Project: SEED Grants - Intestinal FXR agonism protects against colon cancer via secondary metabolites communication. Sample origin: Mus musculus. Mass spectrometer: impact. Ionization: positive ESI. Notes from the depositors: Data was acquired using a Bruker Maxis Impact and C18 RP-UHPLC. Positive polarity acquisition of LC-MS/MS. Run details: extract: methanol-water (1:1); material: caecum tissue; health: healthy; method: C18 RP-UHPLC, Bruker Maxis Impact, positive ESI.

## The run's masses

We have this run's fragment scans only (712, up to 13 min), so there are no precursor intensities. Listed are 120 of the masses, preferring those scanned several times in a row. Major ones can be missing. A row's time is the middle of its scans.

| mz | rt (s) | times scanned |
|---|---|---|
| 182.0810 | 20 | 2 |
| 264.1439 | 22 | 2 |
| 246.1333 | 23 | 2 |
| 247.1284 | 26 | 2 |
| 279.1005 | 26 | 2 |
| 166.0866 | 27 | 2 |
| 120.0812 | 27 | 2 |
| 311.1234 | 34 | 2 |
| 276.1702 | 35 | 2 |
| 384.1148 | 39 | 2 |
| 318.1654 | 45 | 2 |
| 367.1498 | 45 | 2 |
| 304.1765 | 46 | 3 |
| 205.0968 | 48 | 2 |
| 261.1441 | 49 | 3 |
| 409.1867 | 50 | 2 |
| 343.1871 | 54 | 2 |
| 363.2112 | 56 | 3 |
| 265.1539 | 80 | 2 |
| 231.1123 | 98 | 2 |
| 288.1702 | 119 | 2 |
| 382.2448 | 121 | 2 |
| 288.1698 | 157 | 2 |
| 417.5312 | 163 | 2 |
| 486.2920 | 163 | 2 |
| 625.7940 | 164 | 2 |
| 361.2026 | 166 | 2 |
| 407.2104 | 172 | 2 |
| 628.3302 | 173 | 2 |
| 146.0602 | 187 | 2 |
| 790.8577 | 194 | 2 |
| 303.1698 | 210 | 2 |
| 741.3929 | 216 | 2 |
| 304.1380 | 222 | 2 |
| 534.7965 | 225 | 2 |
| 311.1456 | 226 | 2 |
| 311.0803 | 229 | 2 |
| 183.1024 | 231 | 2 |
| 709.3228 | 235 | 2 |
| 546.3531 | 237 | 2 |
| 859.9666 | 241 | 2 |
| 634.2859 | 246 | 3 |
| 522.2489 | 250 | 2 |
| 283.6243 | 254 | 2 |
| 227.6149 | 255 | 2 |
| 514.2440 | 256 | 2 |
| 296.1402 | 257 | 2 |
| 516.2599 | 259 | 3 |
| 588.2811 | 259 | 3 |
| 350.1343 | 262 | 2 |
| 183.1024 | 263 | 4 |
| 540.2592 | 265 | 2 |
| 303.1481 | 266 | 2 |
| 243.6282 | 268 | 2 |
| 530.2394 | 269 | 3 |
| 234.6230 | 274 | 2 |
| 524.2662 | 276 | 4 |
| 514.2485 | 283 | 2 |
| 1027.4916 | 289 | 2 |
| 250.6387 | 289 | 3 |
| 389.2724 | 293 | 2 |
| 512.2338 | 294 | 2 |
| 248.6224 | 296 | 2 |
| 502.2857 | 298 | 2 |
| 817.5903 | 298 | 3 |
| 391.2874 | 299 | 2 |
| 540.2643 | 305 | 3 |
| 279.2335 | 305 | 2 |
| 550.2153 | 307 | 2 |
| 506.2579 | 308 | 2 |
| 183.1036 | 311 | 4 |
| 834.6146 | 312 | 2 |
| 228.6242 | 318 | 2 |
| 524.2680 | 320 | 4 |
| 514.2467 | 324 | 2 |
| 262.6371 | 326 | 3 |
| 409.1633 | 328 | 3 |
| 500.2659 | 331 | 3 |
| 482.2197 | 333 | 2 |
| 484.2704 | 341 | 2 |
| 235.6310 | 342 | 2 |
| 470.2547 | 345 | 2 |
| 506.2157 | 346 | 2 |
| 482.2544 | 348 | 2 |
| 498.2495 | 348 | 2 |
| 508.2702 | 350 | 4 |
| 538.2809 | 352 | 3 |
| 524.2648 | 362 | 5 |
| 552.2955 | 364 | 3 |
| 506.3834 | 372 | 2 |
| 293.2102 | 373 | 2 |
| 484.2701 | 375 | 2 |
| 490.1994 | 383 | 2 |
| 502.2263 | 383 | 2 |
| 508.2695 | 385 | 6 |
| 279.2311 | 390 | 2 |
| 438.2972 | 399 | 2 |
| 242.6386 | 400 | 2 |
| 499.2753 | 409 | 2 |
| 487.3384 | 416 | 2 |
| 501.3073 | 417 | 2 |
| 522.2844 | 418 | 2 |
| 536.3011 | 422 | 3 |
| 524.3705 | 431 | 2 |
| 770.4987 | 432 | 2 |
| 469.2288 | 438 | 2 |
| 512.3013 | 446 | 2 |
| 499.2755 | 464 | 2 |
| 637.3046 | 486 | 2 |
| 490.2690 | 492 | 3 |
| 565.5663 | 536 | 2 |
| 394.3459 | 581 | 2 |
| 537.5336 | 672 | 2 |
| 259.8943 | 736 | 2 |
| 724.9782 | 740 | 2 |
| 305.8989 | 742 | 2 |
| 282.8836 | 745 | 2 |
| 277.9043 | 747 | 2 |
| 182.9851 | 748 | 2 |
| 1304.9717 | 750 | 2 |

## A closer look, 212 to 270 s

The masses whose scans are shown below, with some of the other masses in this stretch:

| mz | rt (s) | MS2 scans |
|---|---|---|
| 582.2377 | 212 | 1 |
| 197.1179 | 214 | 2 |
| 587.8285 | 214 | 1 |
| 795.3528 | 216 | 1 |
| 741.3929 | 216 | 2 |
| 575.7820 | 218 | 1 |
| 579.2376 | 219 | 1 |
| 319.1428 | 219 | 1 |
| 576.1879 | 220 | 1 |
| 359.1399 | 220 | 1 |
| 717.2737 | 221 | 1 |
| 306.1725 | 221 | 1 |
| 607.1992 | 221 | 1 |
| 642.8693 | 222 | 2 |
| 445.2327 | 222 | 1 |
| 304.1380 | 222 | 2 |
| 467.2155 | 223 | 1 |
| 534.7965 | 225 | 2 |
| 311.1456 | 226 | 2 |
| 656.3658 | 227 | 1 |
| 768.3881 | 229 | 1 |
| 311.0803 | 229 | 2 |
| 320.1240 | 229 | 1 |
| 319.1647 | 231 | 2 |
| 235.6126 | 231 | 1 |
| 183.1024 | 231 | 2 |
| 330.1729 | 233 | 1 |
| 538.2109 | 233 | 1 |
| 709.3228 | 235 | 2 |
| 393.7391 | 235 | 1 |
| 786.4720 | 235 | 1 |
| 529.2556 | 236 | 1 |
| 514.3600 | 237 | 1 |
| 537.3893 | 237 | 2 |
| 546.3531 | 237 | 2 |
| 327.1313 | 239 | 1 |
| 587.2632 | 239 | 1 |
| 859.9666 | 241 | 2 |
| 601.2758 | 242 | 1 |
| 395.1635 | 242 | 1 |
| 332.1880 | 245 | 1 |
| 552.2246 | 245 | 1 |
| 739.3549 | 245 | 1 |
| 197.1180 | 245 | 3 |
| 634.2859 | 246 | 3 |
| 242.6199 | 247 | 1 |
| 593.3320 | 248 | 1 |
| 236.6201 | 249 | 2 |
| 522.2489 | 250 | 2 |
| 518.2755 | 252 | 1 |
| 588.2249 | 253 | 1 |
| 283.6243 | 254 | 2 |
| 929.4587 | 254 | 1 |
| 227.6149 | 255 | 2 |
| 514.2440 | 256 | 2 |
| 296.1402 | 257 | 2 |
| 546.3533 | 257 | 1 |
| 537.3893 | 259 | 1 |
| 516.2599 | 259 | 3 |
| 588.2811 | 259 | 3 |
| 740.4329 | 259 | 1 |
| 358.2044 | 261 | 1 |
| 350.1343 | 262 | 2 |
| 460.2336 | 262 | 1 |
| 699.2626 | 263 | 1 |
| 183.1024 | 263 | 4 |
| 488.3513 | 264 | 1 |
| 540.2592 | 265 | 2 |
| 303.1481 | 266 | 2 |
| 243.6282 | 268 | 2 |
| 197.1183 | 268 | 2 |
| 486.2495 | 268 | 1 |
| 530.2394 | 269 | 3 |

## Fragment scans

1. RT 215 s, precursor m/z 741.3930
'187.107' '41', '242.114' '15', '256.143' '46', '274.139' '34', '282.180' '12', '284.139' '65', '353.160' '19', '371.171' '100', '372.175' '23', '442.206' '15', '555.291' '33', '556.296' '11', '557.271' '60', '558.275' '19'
Ion C36H53N8O9+, likely [M+H]+ of C36H52N8O9; structure open. Likely class: Polypeptides.
Possible structures for C36H52N8O9 [M+H]+ (probability): CCC(C)C(NC(=O)C(C)N)C(=O)N1CCCC1C(=O)NC(Cc1c[nH]c2ccccc12)C(=O)NC(CO)C(=O)N1CCCC1C(=O)NC(C)C(=O)O (in silico): 0.12; something else: 0.88

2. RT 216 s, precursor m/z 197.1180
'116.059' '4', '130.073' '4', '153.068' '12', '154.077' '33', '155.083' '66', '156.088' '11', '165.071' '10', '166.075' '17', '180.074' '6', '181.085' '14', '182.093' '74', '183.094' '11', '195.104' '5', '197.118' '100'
Tentative composition C11H17O3+. May be an in-source fragment.

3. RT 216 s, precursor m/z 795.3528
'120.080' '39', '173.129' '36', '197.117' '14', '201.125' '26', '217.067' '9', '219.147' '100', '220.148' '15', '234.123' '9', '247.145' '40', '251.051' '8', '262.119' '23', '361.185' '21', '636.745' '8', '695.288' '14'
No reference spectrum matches. Formula: undetermined. Fragments with one fitting formula: 120.080 C8H10N+.

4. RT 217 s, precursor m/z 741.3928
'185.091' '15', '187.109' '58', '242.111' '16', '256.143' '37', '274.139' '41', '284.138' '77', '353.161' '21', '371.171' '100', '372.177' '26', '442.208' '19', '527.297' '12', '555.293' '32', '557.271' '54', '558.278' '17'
Fragment formulas: 555.293 C28H39N6O6+, 274.139 C11H20N3O5+, 187.109 C8H15N2O3+. Ion C36H53N8O9+, likely [M+H]+ of C36H52N8O9; structure open.
Possible structures for C36H52N8O9 [M+H]+ (probability): CCC(C)C(NC(=O)C(C)N)C(=O)N1CCCC1C(=O)NC(Cc1c[nH]c2ccccc12)C(=O)NC(CO)C(=O)N1CCCC1C(=O)NC(C)C(=O)O (in silico): 0.12; something else: 0.88

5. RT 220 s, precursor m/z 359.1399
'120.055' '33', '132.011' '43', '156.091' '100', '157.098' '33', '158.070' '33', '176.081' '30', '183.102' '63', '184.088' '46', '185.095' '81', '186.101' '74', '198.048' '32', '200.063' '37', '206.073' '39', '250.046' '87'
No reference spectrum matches. Formula: undetermined. Fragments with one fitting formula: 120.055 C6H6N3+.

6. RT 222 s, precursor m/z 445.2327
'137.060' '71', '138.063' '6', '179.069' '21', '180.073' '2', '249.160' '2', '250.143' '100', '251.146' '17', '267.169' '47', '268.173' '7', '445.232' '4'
[M+H]+ of C24H32N2O6; best candidate, uncertain: JBIR-94, COc1cc(CCC(=O)NCCCCNC(=O)CCc2ccc(O)c(OC)c2)ccc1O.
Possible structures for C24H32N2O6 [M+H]+ (probability): JBIR-94, COc1cc(CCC(=O)NCCCCNC(=O)CCc2ccc(O)c(OC)c2)ccc1O: 0.67; something else: 0.33

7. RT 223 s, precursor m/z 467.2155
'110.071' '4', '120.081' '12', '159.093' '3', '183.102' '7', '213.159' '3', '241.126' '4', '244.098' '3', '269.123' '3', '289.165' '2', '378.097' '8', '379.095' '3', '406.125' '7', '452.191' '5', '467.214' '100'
Elutes with scan 6, and the two masses fit one molecule, C24H32N2O6, as [M+H]+ there and [M+Na]+ here. So this ion is probably C24H32N2NaO6+.

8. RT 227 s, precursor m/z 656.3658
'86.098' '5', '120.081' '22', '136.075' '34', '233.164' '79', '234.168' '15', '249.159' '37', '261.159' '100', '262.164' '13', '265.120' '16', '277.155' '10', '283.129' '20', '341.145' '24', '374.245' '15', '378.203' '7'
Ion C34H50N5O8+, likely [M+H]+ of C34H49N5O8; structure open.
Possible structures for C34H49N5O8 [M+H]+ (probability): CC(C)CC(NC(=O)C(N)Cc1ccccc1)C(=O)NC(CC(C)C)C(=O)NC(Cc1ccc(O)cc1)C(=O)NC(C(=O)O)C(C)O (in silico): 0.08; CCC(C)C(NC(=O)C(CC(C)C)NC(=O)C(N)Cc1ccccc1)C(=O)NC(Cc1ccc(O)cc1)C(=O)NC(C(=O)O)C(C)O (in silico): 0.03; something else: 0.89

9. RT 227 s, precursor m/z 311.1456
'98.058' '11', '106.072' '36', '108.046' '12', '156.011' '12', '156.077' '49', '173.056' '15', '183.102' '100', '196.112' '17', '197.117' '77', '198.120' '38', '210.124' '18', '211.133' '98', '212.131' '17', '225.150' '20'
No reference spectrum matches. Formula: undetermined. Fragments with one fitting formula: 156.077 C6H10N3O2+.

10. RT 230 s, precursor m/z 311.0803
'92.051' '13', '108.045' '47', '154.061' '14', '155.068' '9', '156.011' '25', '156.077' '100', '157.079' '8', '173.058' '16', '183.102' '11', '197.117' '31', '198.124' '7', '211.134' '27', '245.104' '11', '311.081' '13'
[M+H]+ of C12H14N4O4S, probably Sulfadimethoxine, COc1cc(NS(=O)(=O)c2ccc(N)cc2)nc(OC)n1.
Possible structures for C12H14N4O4S [M+H]+ (probability): Sulfadimethoxine, COc1cc(NS(=O)(=O)c2ccc(N)cc2)nc(OC)n1: 0.75; sulphamoprine, COc1cc(OC)nc(NS(=O)(=O)c2ccc(N)cc2)n1: 0.09; Sulfadoxine, COc1ncnc(NS(=O)(=O)c2ccc(N)cc2)c1OC: 0.05; something else: 0.11

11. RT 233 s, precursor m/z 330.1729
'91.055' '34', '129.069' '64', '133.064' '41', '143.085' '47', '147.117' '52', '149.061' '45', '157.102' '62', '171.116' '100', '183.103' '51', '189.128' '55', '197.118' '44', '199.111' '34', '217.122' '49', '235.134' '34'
Peaks explained: 217.122 C14H17O2+, 189.128 C13H17O+, 157.102 C12H13+, 147.117 C11H15+, 143.085 C11H11+, 129.069 C10H9+. Tentative composition C16H28NO4S+.

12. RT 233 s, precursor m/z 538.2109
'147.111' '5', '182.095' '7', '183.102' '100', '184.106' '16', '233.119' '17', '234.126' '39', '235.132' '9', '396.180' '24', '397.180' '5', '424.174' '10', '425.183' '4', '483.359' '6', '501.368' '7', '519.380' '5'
Tentative composition C22H36NO14+. A better scan would help confirm this.

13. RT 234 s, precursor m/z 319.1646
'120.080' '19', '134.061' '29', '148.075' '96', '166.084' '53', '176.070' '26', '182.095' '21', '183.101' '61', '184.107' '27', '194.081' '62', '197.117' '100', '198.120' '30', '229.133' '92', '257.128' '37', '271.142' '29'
Ion C17H23N2O4+, likely [M+H]+ of C17H22N2O4; structure open. A better scan would help confirm this.
Possible structures for C17H22N2O4 [M+H]+ (probability): CCc1c(Cc2[nH]c(C(=O)O)c(C)c2CC)[nH]c(C(=O)O)c1C: 0.14; something else: 0.86

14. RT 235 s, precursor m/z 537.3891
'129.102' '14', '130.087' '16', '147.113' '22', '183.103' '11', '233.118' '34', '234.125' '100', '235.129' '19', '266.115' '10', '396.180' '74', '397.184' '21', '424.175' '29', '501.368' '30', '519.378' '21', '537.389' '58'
Ion C30H53N2O6+, likely [M+H]+ of C30H52N2O6; structure open. Likely class: Steroids and steroid derivatives.

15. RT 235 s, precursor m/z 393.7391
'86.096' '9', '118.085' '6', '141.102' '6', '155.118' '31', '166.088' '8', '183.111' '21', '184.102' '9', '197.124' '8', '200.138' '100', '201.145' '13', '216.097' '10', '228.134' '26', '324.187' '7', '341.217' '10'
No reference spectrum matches. Formula: undetermined. Fragments with one fitting formula: 86.096 C5H12N+.

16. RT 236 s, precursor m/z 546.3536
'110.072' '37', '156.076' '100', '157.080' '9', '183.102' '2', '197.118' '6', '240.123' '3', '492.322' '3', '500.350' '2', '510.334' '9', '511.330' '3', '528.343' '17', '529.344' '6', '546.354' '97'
Assigned ions: 156.076 C6H10N3O2+, 110.072 C5H8N3+. Ion C30H48N3O6+, likely [M+H]+ of C30H47N3O6; structure open.
Possible structures for C30H47N3O6 [M+H]+ (probability): His-CA, CC(CCC(=O)NC(Cc1cnc[nH]1)C(=O)O)C1CCC2C3C(O)CC4CC(O)CCC4(C)C3CC(O)C12C: 0.14; His-bMCA, CC(CCC(=O)NC(Cc1cnc[nH]1)C(=O)O)C1CCC2C3C(O)C(O)C4CC(O)CCC4(C)C3CCC12C (in silico): 0.08; something else: 0.78

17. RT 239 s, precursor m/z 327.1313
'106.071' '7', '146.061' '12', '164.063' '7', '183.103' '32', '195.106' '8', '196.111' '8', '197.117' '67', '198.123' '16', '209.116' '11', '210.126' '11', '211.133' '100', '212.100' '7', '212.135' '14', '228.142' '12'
Tentative composition C16H20N2NaO4+.

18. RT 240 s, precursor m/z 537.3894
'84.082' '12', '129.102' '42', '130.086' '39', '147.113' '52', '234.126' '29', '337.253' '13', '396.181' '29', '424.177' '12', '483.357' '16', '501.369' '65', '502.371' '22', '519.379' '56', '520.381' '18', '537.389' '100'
Ion C30H53N2O6+, likely [M+H]+ of C30H52N2O6; structure open.

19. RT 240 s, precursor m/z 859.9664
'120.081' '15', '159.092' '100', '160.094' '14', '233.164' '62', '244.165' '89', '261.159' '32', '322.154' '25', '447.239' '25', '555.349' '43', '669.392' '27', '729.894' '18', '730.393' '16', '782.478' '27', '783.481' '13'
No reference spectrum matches. Formula: undetermined. Fragments with one fitting formula: 159.092 C10H11N2+, 120.081 C8H10N+.

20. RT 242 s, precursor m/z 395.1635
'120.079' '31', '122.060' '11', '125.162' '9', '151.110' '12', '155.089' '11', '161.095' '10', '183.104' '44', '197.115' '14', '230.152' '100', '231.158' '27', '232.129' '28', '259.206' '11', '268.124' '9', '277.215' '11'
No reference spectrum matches. Formula: undetermined.

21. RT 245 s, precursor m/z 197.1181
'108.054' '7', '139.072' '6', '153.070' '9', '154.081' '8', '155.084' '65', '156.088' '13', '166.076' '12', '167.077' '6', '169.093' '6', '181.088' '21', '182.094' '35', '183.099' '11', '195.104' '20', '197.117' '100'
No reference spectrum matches. Formula: undetermined. Neutral losses: CH5N to 166.076.

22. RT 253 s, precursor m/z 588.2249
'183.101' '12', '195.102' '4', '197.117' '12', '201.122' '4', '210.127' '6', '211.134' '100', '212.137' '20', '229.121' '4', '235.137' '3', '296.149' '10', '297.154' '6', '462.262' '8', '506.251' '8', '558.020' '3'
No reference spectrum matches. Formula: undetermined.

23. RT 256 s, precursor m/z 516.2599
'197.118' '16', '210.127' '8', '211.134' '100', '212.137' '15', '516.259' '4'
Tentative composition C28H38NO8+. A better scan would help confirm this.

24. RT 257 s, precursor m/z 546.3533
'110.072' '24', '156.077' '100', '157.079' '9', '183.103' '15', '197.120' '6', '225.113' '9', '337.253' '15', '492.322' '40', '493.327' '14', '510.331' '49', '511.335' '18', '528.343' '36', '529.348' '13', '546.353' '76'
[M+H]+ of His-CA (C30H47N3O6); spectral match. CC(CCC(=O)NC(Cc1c[nH]cn1)C(=O)O)C1CCC2C3C(O)CC4CC(O)CCC4(C)C3CC(O)C12C

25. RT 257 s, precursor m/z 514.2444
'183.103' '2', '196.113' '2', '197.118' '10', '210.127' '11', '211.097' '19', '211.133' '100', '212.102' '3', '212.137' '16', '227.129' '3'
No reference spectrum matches. Formula: undetermined.

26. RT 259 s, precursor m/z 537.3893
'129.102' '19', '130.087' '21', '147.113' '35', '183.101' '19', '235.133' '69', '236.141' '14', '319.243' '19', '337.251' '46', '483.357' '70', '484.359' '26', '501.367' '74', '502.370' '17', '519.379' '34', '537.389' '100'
Tentative: Lys-CA (C30H52N2O6, [M+H]+), CC(CCC(=O)NC(CCCCN)C(=O)O)C1CCC2C3C(O)CC4CC(O)CCC4(C)C3CC(O)C12C, or a close isomer.

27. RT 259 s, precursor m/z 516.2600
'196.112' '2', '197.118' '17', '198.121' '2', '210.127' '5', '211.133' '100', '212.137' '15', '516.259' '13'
Tentative composition C28H38NO8+. A better scan would help confirm this.

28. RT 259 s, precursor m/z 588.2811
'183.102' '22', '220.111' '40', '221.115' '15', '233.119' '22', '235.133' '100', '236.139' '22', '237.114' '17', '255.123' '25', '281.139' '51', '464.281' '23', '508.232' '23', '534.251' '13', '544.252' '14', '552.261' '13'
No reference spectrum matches. Formula: undetermined. Neutral losses: 2 H2O to 552.261, 3 H2O to 534.251.

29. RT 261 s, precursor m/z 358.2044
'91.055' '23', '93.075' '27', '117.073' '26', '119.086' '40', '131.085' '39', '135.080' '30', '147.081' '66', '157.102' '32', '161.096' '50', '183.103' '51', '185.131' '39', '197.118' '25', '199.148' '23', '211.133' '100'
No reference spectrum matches. Formula: undetermined. Fragments with one fitting formula: 131.085 C10H11+, 119.086 C9H11+, 91.055 C7H7+.

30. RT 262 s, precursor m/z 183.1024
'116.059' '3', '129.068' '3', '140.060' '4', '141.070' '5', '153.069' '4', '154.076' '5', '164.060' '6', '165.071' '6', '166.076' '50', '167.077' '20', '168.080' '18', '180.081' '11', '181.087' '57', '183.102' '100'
Tentative composition C10H15O3+. May be an in-source fragment.

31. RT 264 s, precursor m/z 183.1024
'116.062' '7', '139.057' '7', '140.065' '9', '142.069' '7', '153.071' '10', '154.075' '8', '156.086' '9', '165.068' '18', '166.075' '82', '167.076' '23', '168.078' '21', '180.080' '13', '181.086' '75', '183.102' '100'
Tentative composition C10H15O3+. May be an in-source fragment.

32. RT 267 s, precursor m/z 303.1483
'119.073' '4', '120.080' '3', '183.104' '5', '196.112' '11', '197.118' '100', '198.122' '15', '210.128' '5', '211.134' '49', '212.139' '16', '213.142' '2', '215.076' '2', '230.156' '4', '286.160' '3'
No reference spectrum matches. Formula candidates: C12H23N4O3S+, score 0.30.

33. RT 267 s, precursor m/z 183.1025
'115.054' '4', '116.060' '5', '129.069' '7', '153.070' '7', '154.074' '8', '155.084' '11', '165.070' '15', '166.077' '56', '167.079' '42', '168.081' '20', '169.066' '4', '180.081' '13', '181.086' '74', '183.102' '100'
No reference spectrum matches. Formula: undetermined. Neutral losses: NH3 to 166.077. Fragments with one fitting formula: 115.054 C9H7+.

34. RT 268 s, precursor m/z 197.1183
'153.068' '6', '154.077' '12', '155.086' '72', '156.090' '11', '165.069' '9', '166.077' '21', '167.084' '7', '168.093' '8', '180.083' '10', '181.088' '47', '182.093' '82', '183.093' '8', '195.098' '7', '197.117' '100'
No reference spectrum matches. Formula: undetermined. Neutral losses: CH5N to 166.077.

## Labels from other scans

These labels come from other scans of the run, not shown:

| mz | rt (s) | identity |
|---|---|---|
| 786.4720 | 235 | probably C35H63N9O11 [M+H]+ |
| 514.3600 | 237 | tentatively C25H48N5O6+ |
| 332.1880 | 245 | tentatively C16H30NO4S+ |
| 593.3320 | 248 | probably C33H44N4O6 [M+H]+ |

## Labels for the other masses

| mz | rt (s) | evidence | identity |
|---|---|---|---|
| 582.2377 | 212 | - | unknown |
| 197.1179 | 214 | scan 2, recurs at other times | tentatively C11H17O3+ (perhaps background, or a peak's tail) |
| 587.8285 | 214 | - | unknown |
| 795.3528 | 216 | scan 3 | unknown |
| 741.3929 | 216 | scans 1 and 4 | probably C36H52N8O9 [M+H]+ |
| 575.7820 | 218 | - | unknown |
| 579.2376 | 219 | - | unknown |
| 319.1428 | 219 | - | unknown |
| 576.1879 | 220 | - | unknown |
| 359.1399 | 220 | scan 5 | unknown |
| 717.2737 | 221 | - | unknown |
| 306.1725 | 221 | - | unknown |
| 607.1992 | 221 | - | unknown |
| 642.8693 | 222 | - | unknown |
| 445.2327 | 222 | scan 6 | tentatively JBIR-94, C24H32N2O6 [M+H]+ |
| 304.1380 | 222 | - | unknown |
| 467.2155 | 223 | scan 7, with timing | probably [M+Na]+ of the molecule that gives 445.2327 (tentatively JBIR-94) |
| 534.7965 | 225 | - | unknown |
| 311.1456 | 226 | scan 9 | unknown |
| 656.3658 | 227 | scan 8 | probably C34H49N5O8 [M+H]+ |
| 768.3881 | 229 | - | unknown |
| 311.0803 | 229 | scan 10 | likely Sulfadimethoxine, C12H14N4O4S [M+H]+, often an added standard |
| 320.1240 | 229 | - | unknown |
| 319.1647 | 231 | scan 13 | probably C17H22N2O4 [M+H]+ |
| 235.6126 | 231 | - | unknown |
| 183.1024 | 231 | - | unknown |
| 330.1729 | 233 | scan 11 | tentatively C16H28NO4S+ |
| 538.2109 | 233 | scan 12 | tentatively C22H36NO14+ |
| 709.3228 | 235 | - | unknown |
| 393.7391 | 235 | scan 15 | unknown |
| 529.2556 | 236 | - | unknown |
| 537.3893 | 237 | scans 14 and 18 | probably C30H52N2O6 [M+H]+ |
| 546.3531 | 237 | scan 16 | probably C30H47N3O6 [M+H]+ |
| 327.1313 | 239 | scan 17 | tentatively C16H20N2NaO4+ |
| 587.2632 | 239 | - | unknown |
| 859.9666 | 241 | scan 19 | unknown |
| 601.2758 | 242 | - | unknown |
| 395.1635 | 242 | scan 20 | unknown |
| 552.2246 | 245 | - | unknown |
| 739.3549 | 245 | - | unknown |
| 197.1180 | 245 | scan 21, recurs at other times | unknown (perhaps background, or a peak's tail) |
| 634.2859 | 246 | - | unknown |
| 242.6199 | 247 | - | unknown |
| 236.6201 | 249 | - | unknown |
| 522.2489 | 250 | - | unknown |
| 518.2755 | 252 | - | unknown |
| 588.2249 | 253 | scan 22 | unknown |
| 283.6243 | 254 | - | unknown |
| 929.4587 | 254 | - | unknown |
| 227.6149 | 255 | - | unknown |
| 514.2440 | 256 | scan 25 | unknown |
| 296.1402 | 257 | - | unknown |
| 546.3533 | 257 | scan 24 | putatively His-CA, C30H47N3O6 [M+H]+ |
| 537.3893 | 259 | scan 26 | tentatively Lys-CA or an isomer, C30H52N2O6 [M+H]+ |
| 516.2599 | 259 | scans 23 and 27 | tentatively C28H38NO8+ |
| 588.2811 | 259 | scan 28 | unknown |
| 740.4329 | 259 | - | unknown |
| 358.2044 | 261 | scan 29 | unknown |
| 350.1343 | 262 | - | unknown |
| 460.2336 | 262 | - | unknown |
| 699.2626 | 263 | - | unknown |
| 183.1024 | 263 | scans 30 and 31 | tentatively C10H15O3+ |
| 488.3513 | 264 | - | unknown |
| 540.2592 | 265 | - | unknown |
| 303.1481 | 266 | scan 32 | unknown |
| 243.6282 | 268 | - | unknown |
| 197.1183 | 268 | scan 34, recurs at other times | unknown (perhaps background, or a peak's tail) |
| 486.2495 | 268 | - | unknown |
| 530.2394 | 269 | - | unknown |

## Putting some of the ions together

- At 222 s, 2 masses probably come from one molecule, tentatively JBIR-94 (C24H32N2O6): 445.2327 [M+H]+ and 467.2155 [M+Na]+.